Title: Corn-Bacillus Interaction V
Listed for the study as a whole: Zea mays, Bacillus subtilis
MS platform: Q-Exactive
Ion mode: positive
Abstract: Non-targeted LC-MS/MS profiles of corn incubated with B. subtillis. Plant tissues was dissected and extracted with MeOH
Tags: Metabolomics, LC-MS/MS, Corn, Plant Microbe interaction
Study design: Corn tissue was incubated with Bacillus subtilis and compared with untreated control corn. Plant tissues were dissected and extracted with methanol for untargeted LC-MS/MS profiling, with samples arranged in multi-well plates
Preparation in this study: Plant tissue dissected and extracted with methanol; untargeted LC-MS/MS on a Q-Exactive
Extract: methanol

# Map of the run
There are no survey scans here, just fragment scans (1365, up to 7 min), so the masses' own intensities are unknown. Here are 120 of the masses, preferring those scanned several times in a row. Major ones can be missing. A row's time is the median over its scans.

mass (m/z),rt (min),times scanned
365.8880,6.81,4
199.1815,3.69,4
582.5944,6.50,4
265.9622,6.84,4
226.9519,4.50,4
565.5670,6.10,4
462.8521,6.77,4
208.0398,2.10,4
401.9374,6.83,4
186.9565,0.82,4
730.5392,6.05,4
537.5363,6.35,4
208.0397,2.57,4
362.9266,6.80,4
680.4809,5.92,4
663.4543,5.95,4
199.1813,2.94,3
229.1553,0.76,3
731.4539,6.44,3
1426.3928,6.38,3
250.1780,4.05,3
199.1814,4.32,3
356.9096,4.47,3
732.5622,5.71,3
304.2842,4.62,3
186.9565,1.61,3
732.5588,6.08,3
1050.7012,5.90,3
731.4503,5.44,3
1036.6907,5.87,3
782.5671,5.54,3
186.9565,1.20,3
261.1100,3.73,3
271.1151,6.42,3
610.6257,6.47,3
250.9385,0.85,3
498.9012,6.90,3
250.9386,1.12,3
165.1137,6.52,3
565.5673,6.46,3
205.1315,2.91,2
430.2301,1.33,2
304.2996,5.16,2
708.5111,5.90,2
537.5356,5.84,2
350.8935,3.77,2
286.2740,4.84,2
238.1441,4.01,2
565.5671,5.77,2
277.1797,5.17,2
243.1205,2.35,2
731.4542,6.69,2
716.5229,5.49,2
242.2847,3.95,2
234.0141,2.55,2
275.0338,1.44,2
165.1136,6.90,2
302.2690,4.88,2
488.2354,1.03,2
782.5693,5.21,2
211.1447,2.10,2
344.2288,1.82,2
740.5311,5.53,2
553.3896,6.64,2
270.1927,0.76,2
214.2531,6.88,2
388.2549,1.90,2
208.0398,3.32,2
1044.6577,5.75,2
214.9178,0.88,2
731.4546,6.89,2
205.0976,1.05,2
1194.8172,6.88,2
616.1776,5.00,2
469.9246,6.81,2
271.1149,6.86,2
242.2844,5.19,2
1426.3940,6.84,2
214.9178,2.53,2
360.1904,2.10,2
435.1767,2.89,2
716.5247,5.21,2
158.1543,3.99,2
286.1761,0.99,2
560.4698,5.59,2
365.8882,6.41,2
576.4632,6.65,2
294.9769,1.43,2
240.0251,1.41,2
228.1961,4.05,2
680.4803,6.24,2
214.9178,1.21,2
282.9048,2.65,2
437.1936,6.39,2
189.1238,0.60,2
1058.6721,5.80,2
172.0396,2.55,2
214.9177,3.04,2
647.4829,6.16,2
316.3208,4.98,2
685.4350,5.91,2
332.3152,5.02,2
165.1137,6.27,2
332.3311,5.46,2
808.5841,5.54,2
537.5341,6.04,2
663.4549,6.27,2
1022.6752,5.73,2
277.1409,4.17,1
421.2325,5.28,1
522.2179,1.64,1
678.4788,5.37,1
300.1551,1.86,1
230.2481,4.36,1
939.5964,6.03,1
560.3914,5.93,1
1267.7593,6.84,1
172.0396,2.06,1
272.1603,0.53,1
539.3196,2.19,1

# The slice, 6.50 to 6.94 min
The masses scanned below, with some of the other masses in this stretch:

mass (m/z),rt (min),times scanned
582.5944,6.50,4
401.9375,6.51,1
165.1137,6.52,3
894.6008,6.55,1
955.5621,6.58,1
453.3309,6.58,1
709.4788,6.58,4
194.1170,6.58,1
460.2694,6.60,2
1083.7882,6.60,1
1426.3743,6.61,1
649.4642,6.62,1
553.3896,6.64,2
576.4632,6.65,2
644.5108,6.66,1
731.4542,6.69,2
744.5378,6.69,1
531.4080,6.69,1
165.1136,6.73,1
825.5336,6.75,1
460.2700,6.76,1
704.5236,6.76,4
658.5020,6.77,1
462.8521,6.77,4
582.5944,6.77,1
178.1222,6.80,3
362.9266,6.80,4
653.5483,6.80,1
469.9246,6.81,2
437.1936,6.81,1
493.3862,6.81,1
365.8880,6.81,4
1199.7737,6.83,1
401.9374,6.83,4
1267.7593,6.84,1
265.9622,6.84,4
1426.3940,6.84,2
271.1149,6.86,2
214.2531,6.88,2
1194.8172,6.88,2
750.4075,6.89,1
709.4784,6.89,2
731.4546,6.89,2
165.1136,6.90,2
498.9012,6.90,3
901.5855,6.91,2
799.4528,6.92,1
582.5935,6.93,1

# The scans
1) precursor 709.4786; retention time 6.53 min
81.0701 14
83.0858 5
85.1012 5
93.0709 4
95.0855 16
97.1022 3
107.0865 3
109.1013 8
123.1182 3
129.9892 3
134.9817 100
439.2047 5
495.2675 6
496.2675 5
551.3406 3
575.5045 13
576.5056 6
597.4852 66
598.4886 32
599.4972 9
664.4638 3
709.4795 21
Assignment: Ion C38H71NaO8P+, likely [M+Na]+ of C38H71O8P; structure open. (p = 0.95). Class: Glycerophospholipids.
Assigned peaks: 81.0701 = C6H9+; 83.0858 = C6H11+; 85.1012 = C6H13+; 95.0855 = C7H11+; 109.1013 = C8H13+; 134.9817 = CH5NaO4P+; 575.5045 = C37H67O4+; 709.4795 = C38H71NaO8P+ precursor

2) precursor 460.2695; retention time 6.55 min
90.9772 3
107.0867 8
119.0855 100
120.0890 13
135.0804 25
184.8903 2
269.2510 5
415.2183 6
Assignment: Small ions: 135.0804 C9H11O+, 119.0855 C9H11+. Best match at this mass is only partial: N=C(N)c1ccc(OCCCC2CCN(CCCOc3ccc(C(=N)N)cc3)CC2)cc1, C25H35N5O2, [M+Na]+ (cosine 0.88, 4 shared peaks).

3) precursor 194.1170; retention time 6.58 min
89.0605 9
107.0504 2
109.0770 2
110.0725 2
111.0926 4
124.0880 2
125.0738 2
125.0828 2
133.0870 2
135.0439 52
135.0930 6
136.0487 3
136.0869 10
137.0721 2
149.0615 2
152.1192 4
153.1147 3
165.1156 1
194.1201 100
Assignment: Neutral losses: C3H9N to 135.0439. Small ions: 136.0869 C7H10N3+.

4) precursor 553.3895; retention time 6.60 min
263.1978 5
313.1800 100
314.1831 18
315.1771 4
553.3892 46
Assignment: Ion C30H58NaO5S+, likely [M+Na]+ of C30H58O5S; structure open. (p = 0.71).
Assigned peaks: 263.1978 = C15H28NaO2+; 313.1800 = C15H30NaO3S+; 553.3892 = C30H58NaO5S+ precursor
Candidates for C30H58O5S [M+Na]+, with the chance of each: Didodecyl 3,3'-sulphinylbispropionate, CCCCCCCCCCCCOC(=O)CC[S+]([O-])CCC(=O)OCCCCCCCCCCCC, p=0.37; something else, p=0.63

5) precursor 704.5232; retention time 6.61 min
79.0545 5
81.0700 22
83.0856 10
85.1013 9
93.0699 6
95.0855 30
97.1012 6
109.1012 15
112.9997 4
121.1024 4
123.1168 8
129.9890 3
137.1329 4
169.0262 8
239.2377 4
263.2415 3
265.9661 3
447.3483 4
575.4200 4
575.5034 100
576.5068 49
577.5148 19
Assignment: Ion C38H75NO8P+, likely [M+NH4]+ of C38H71O8P; structure open. (p = 0.96). Class: Glycerophospholipids.
Assigned peaks: 79.0545 = C6H7+; 81.0700 = C6H9+; 83.0856 = C6H11+; 85.1013 = C6H13+; 93.0699 = C7H9+; 95.0855 = C7H11+; 97.1012 = C7H13+; 109.1012 = C8H13+; 123.1168 = C9H15+; 137.1329 = C10H17+; 169.0262 = C4H10O5P+; 239.2377 = C16H31O+; 575.5034 = C37H67O4+

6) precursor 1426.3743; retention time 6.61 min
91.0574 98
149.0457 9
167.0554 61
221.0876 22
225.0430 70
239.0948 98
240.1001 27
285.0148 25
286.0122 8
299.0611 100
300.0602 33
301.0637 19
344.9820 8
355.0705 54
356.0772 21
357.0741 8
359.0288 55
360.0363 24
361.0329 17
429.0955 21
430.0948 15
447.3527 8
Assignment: Reads as siloxane background ion. (p = 0.95)

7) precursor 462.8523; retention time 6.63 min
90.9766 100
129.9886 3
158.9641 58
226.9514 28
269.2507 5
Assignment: Likely salt cluster ion: C4H8O10Cl2Na6K+. (p = 0.87)

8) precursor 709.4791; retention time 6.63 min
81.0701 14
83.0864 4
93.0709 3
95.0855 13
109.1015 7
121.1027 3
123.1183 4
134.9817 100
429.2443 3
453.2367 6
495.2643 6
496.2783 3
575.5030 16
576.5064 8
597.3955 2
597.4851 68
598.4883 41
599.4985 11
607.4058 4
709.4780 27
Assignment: Ion C38H71NaO8P+, likely [M+Na]+ of C38H71O8P; structure open. (p = 0.97).
Assigned peaks: 81.0701 = C6H9+; 83.0864 = C6H11+; 95.0855 = C7H11+; 109.1015 = C8H13+; 134.9817 = CH5NaO4P+; 453.2367 = C22H39NaO6P+; 709.4780 = C38H71NaO8P+ precursor
Candidates for C38H71O8P [M+Na]+, with the chance of each: CCCCCC=CCC=CCCCCCCCC(=O)OC(COC(=O)CCCCCCCCCCCCCCC)COP(=O)(O)OC, p=0.21; CCCC=CCC=CCCCCCCCC(=O)OC(COC(=O)CCCCCCCCCCCCCCCCC)COP(=O)(O)OC, p=0.04; CCCCCC=CCC=CCCCCCCCCCC(=O)OC(COC(=O)CCCCCCCCCCCCC)COP(=O)(O)OC, p=0.03; CCCCCCC=CCC=CCCCCCCCC(=O)OC(COC(=O)CCCCCCCCCCCCCC)COP(=O)(O)OC, p=0.03; something else, p=0.69

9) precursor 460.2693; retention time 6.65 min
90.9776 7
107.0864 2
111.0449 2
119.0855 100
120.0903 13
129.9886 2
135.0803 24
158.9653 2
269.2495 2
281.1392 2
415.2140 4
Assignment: Small ions: 135.0803 C9H11O+, 119.0855 C9H11+.

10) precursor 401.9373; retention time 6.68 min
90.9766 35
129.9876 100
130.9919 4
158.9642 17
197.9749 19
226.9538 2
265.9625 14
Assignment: Reads as inorganic or metal-containing ion. (p = 0.80)

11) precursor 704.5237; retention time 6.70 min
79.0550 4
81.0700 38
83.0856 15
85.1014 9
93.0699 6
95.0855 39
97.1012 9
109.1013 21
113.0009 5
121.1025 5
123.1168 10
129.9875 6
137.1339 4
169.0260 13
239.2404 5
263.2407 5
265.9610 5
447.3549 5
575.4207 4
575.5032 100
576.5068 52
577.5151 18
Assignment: Ion C38H75NO8P+, likely [M+NH4]+ of C38H71O8P; structure open. (p = 0.96). Class: Glycerophospholipids.
Assigned peaks: 79.0550 = C6H7+; 81.0700 = C6H9+; 83.0856 = C6H11+; 85.1014 = C6H13+; 93.0699 = C7H9+; 95.0855 = C7H11+; 97.1012 = C7H13+; 109.1013 = C8H13+; 123.1168 = C9H15+; 169.0260 = C4H10O5P+; 575.5032 = C37H67O4+

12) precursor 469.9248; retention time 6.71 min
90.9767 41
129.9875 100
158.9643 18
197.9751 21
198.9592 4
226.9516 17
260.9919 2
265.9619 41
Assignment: Reads as inorganic or metal-containing ion. (p = 0.80)

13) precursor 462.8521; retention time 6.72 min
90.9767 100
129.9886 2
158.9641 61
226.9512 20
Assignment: Likely salt cluster ion: C4H8O10Cl2Na6K+. (p = 0.87)

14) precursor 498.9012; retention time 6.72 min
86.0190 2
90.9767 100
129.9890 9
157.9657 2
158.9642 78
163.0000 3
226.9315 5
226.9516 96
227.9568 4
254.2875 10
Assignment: Reads as salt cluster ion. (p = 0.96)

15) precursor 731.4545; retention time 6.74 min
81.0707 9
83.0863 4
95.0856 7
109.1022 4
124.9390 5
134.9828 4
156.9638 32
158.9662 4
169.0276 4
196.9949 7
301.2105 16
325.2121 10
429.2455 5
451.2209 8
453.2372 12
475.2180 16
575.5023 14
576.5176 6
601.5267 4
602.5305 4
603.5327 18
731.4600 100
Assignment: Small ions: 95.0856 C7H11+.

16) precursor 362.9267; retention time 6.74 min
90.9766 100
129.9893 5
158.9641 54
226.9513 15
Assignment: Reads as salt cluster ion. (p = 0.94)

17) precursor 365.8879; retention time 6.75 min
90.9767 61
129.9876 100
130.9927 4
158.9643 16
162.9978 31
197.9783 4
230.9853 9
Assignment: Reads as inorganic or metal-containing ion. (p = 0.80)

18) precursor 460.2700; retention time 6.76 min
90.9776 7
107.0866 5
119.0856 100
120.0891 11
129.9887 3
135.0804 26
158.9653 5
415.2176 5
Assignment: Small ions: 135.0804 C9H11O+, 119.0856 C9H11+. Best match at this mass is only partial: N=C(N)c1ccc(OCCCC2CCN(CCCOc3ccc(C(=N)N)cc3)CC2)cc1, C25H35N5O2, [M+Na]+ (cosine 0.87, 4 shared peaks).

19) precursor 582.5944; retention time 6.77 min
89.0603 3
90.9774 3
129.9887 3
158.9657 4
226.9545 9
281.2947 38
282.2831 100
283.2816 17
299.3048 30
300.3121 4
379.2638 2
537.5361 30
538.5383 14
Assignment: Ion formula probably C36H76N3O2+. Much of the strong signal is not assigned to this ion.

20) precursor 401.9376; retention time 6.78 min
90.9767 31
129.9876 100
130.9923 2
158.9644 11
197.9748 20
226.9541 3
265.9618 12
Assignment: Reads as inorganic or metal-containing ion. (p = 0.80)

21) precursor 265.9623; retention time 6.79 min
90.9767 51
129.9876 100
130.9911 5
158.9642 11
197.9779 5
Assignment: Reads as inorganic or metal-containing ion. (p = 0.80)

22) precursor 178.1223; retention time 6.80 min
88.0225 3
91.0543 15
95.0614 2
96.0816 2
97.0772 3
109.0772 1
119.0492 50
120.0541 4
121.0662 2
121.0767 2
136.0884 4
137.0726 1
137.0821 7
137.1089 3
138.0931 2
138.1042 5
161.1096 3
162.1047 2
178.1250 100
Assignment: Neutral losses: C3H9N to 119.0492. Small ions: 137.0821 C6H9N4+, 91.0543 C7H7+. Commonly read as 91.0543 (benzyl or tropylium), though other structures fit. Tentative formulas, best first: C11H16NO+, score 0.23.

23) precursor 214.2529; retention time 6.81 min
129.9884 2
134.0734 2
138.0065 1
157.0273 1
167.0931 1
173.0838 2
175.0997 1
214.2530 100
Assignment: Ion formula probably C14H32N+.

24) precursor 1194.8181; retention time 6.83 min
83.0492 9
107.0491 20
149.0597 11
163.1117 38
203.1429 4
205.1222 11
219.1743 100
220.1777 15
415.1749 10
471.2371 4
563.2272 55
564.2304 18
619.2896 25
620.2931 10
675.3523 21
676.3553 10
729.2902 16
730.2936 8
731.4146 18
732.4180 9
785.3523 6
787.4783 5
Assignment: [M+NH4]+ of C73H108O12, probably Antioxidant 1010, CC(C)(C)c1cc(CCC(=O)OCC(COC(=O)CCc2cc(C(C)(C)C)c(O)c(C(C)(C)C)c2)(COC(=O)CCc2cc(C(C)(C)C)c(O)c(C(C)(C)C)c2)COC(=O)CCc2cc(C(C)(C)C)c(O)c(C(C)(C)C)c2)cc(C(C)(C)C)c1O. (p = 0.84).
Assigned peaks: 83.0492 = C5H7O+; 107.0491 = C7H7O+ hydroxybenzyl; 149.0597 = C9H9O2+; 163.1117 = C11H15O+; 203.1429 = C14H19O+; 205.1222 = C13H17O2+; 219.1743 = C15H23O+ (piece *Cc1cc(C(C)(C)C)c(O)c(C(C)(C)C)c1); 415.1749 = C23H27O7+; 675.3523 = C40H51O9+; 729.2902 = C41H45O12+; 731.4146 = C44H59O9+; 785.3523 = C45H53O12+; 787.4783 = C48H67O9+
Candidates for C73H108O12 [M+NH4]+, with the chance of each: Antioxidant 1010, CC(C)(C)c1cc(CCC(=O)OCC(COC(=O)CCc2cc(C(C)(C)C)c(O)c(C(C)(C)C)c2)(COC(=O)CCc2cc(C(C)(C)C)c(O)c(C(C)(C)C)c2)COC(=O)CCc2cc(C(C)(C)C)c(O)c(C(C)(C)C)c2)cc(C(C)(C)C)c1O, p=0.84; something else, p=0.16

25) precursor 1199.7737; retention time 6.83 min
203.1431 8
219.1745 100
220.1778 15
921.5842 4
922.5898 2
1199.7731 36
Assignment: Comes out with scan 24, and the two masses fit one molecule, C73H108O12, as [M+NH4]+ there and [M+Na]+ here. Antioxidant 1010, CC(C)(C)c1cc(CCC(=O)OCC(COC(=O)CCc2cc(C(C)(C)C)c(O)c(C(C)(C)C)c2)(COC(=O)CCc2cc(C(C)(C)C)c(O)c(C(C)(C)C)c2)COC(=O)CCc2cc(C(C)(C)C)c(O)c(C(C)(C)C)c2)cc(C(C)(C)C)c1O; C73H108O12, [M+Na]+. No standard was run. (p = 0.96).
Assigned peaks: 203.1431 = C14H19O+; 219.1745 = C15H23O+ (piece *Cc1cc(C(C)(C)C)c(O)c(C(C)(C)C)c1); 1199.7731 = C73H108NaO12+ precursor
Candidates for C73H108O12 [M+Na]+, with the chance of each: Antioxidant 1010, CC(C)(C)c1cc(CCC(=O)OCC(COC(=O)CCc2cc(C(C)(C)C)c(O)c(C(C)(C)C)c2)(COC(=O)CCc2cc(C(C)(C)C)c(O)c(C(C)(C)C)c2)COC(=O)CCc2cc(C(C)(C)C)c(O)c(C(C)(C)C)c2)cc(C(C)(C)C)c1O, p=0.96; something else, p=0.04

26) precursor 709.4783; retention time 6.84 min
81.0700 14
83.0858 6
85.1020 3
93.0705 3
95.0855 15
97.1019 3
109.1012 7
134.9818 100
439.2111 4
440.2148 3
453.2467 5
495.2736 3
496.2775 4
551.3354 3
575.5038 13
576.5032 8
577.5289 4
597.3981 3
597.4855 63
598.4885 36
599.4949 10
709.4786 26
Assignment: Ion C38H71NaO8P+, likely [M+Na]+ of C38H71O8P; structure open. (p = 0.96). Class: Glycerophospholipids.
Assigned peaks: 81.0700 = C6H9+; 83.0858 = C6H11+; 95.0855 = C7H11+; 109.1012 = C8H13+; 134.9818 = CH5NaO4P+; 575.5038 = C37H67O4+; 709.4786 = C38H71NaO8P+ precursor
Candidates for C38H71O8P [M+Na]+, with the chance of each: CCCCCC=CCC=CCCCCCCCC(=O)OC(COC(=O)CCCCCCCCCCCCCCC)COP(=O)(O)OC, p=0.21; CCCC=CCC=CCCCCCCCC(=O)OC(COC(=O)CCCCCCCCCCCCCCCCC)COP(=O)(O)OC, p=0.04; CCCCCC=CCC=CCCCCCCCCCC(=O)OC(COC(=O)CCCCCCCCCCCCC)COP(=O)(O)OC, p=0.03; CCCCCCC=CCC=CCCCCCCCC(=O)OC(COC(=O)CCCCCCCCCCCCCC)COP(=O)(O)OC, p=0.03; something else, p=0.69

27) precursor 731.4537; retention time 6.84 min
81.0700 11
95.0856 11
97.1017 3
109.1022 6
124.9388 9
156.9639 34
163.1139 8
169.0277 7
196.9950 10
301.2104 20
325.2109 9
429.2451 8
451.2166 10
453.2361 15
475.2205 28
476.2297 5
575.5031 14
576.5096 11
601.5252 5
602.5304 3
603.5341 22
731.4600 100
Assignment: Small ions: 97.1017 C7H13+, 95.0856 C7H11+, 81.0700 C6H9+.

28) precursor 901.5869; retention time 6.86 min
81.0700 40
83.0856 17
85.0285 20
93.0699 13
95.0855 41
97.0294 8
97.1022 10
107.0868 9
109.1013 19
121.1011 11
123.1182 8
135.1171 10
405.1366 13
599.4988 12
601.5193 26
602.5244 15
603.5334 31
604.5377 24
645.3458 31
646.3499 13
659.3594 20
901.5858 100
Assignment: Ion formula probably C56H77N4O6+. A better scan would help confirm this. (p = 0.62).
Assigned peaks: 81.0700 = C6H9+; 83.0856 = C6H11+; 85.0285 = C4H5O2+; 93.0699 = C7H9+; 95.0855 = C7H11+; 97.0294 = C5H5O2+; 97.1022 = C7H13+; 109.1013 = C8H13+; 121.1011 = C9H13+; 135.1171 = C10H15+; 405.1366 = C27H19NO3+•; 659.3594 = C41H47N4O4+; 901.5858 = C56H77N4O6+ precursor
Candidates for C56H76N4O6 [M+H]+, with the chance of each: C=CC1=C(C)C2=NC1=CC1=NC(=CC3=C(C)C4=C(O)C(OC)(C(=O)OC)C(=C5NC(=C2)C(C)C5CCC(=O)OCC=C(C)CCCC(C)CCCC(C)CCCC(C)C)C4=N3)C(CC)=C1C, p=0.10; something else, p=0.90

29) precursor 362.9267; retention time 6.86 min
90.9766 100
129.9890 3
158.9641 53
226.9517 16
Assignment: Reads as salt cluster ion. (p = 0.94)

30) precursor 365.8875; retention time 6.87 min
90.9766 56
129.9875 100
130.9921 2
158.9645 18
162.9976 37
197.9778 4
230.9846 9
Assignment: Reads as inorganic or metal-containing ion. (p = 0.80)

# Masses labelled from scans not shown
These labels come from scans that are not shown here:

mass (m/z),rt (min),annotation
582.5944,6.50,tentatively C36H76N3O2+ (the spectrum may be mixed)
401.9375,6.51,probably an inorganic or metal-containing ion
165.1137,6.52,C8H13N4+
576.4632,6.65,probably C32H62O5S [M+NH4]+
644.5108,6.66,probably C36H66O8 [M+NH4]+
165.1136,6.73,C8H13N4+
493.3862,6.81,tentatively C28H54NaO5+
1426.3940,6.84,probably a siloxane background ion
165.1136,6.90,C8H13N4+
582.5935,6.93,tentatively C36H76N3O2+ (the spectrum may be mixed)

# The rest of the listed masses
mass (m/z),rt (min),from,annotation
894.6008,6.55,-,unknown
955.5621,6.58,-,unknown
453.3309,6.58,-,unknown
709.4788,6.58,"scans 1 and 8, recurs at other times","probably C38H71O8P [M+Na]+ (perhaps background, or a peak's tail)"
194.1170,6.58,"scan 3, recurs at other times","unknown (perhaps background, or a peak's tail)"
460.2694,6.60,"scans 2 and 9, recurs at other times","unknown (perhaps background, or a peak's tail)"
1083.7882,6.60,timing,probably [2M+Na]+ of the molecule that gives 553.3896 (C30H58O5S)
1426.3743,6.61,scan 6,probably a siloxane background ion
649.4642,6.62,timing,probably [M+Na]+ of the molecule that gives 644.5108 (C36H66O8)
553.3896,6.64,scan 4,probably C30H58O5S [M+Na]+
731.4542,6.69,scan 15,unknown
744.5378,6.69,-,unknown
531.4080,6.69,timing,probably [M+H]+ of the molecule that gives 553.3896 (C30H58O5S)
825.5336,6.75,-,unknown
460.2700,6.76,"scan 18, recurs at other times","unknown (perhaps background, or a peak's tail)"
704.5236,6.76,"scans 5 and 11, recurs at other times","probably C38H71O8P [M+NH4]+ (perhaps background, or a peak's tail)"
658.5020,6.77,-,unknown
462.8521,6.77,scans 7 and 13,probably a salt cluster ion
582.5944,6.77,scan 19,tentatively C36H76N3O2+ (the spectrum may be mixed)
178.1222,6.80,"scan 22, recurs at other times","unknown (perhaps background, or a peak's tail)"
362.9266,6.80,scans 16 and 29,probably a salt cluster ion
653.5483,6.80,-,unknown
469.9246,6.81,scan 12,probably an inorganic or metal-containing ion
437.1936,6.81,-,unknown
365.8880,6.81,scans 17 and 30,probably an inorganic or metal-containing ion
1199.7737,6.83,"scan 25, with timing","probably [M+Na]+ of the molecule that gives 1194.8172 (likely Antioxidant 1010), usually a lab contaminant"
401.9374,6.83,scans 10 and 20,probably an inorganic or metal-containing ion
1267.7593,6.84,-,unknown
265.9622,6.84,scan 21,probably an inorganic or metal-containing ion
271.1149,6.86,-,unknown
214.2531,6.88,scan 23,tentatively C14H32N+
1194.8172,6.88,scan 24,"likely Antioxidant 1010, C73H108O12 [M+NH4]+, usually a lab contaminant"
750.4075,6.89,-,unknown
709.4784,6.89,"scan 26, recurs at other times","probably C38H71O8P [M+Na]+ (perhaps background, or a peak's tail)"
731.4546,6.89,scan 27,unknown
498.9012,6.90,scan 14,probably a salt cluster ion
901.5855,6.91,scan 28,tentatively C56H77N4O6+
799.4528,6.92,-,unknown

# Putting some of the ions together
- At 6.64 min, 3 masses probably come from one molecule, C30H58O5S: 553.3896 [M+Na]+, 531.4080 [M+H]+ and 1083.7882 [2M+Na]+.
- At 6.66 min, 2 masses probably come from one molecule, C36H66O8: 644.5108 [M+NH4]+ and 649.4642 [M+Na]+.
- At 6.88 min, 2 masses probably come from one molecule, likely Antioxidant 1010 (C73H108O12), usually a lab contaminant: 1194.8172 [M+NH4]+ and 1199.7737 [M+Na]+.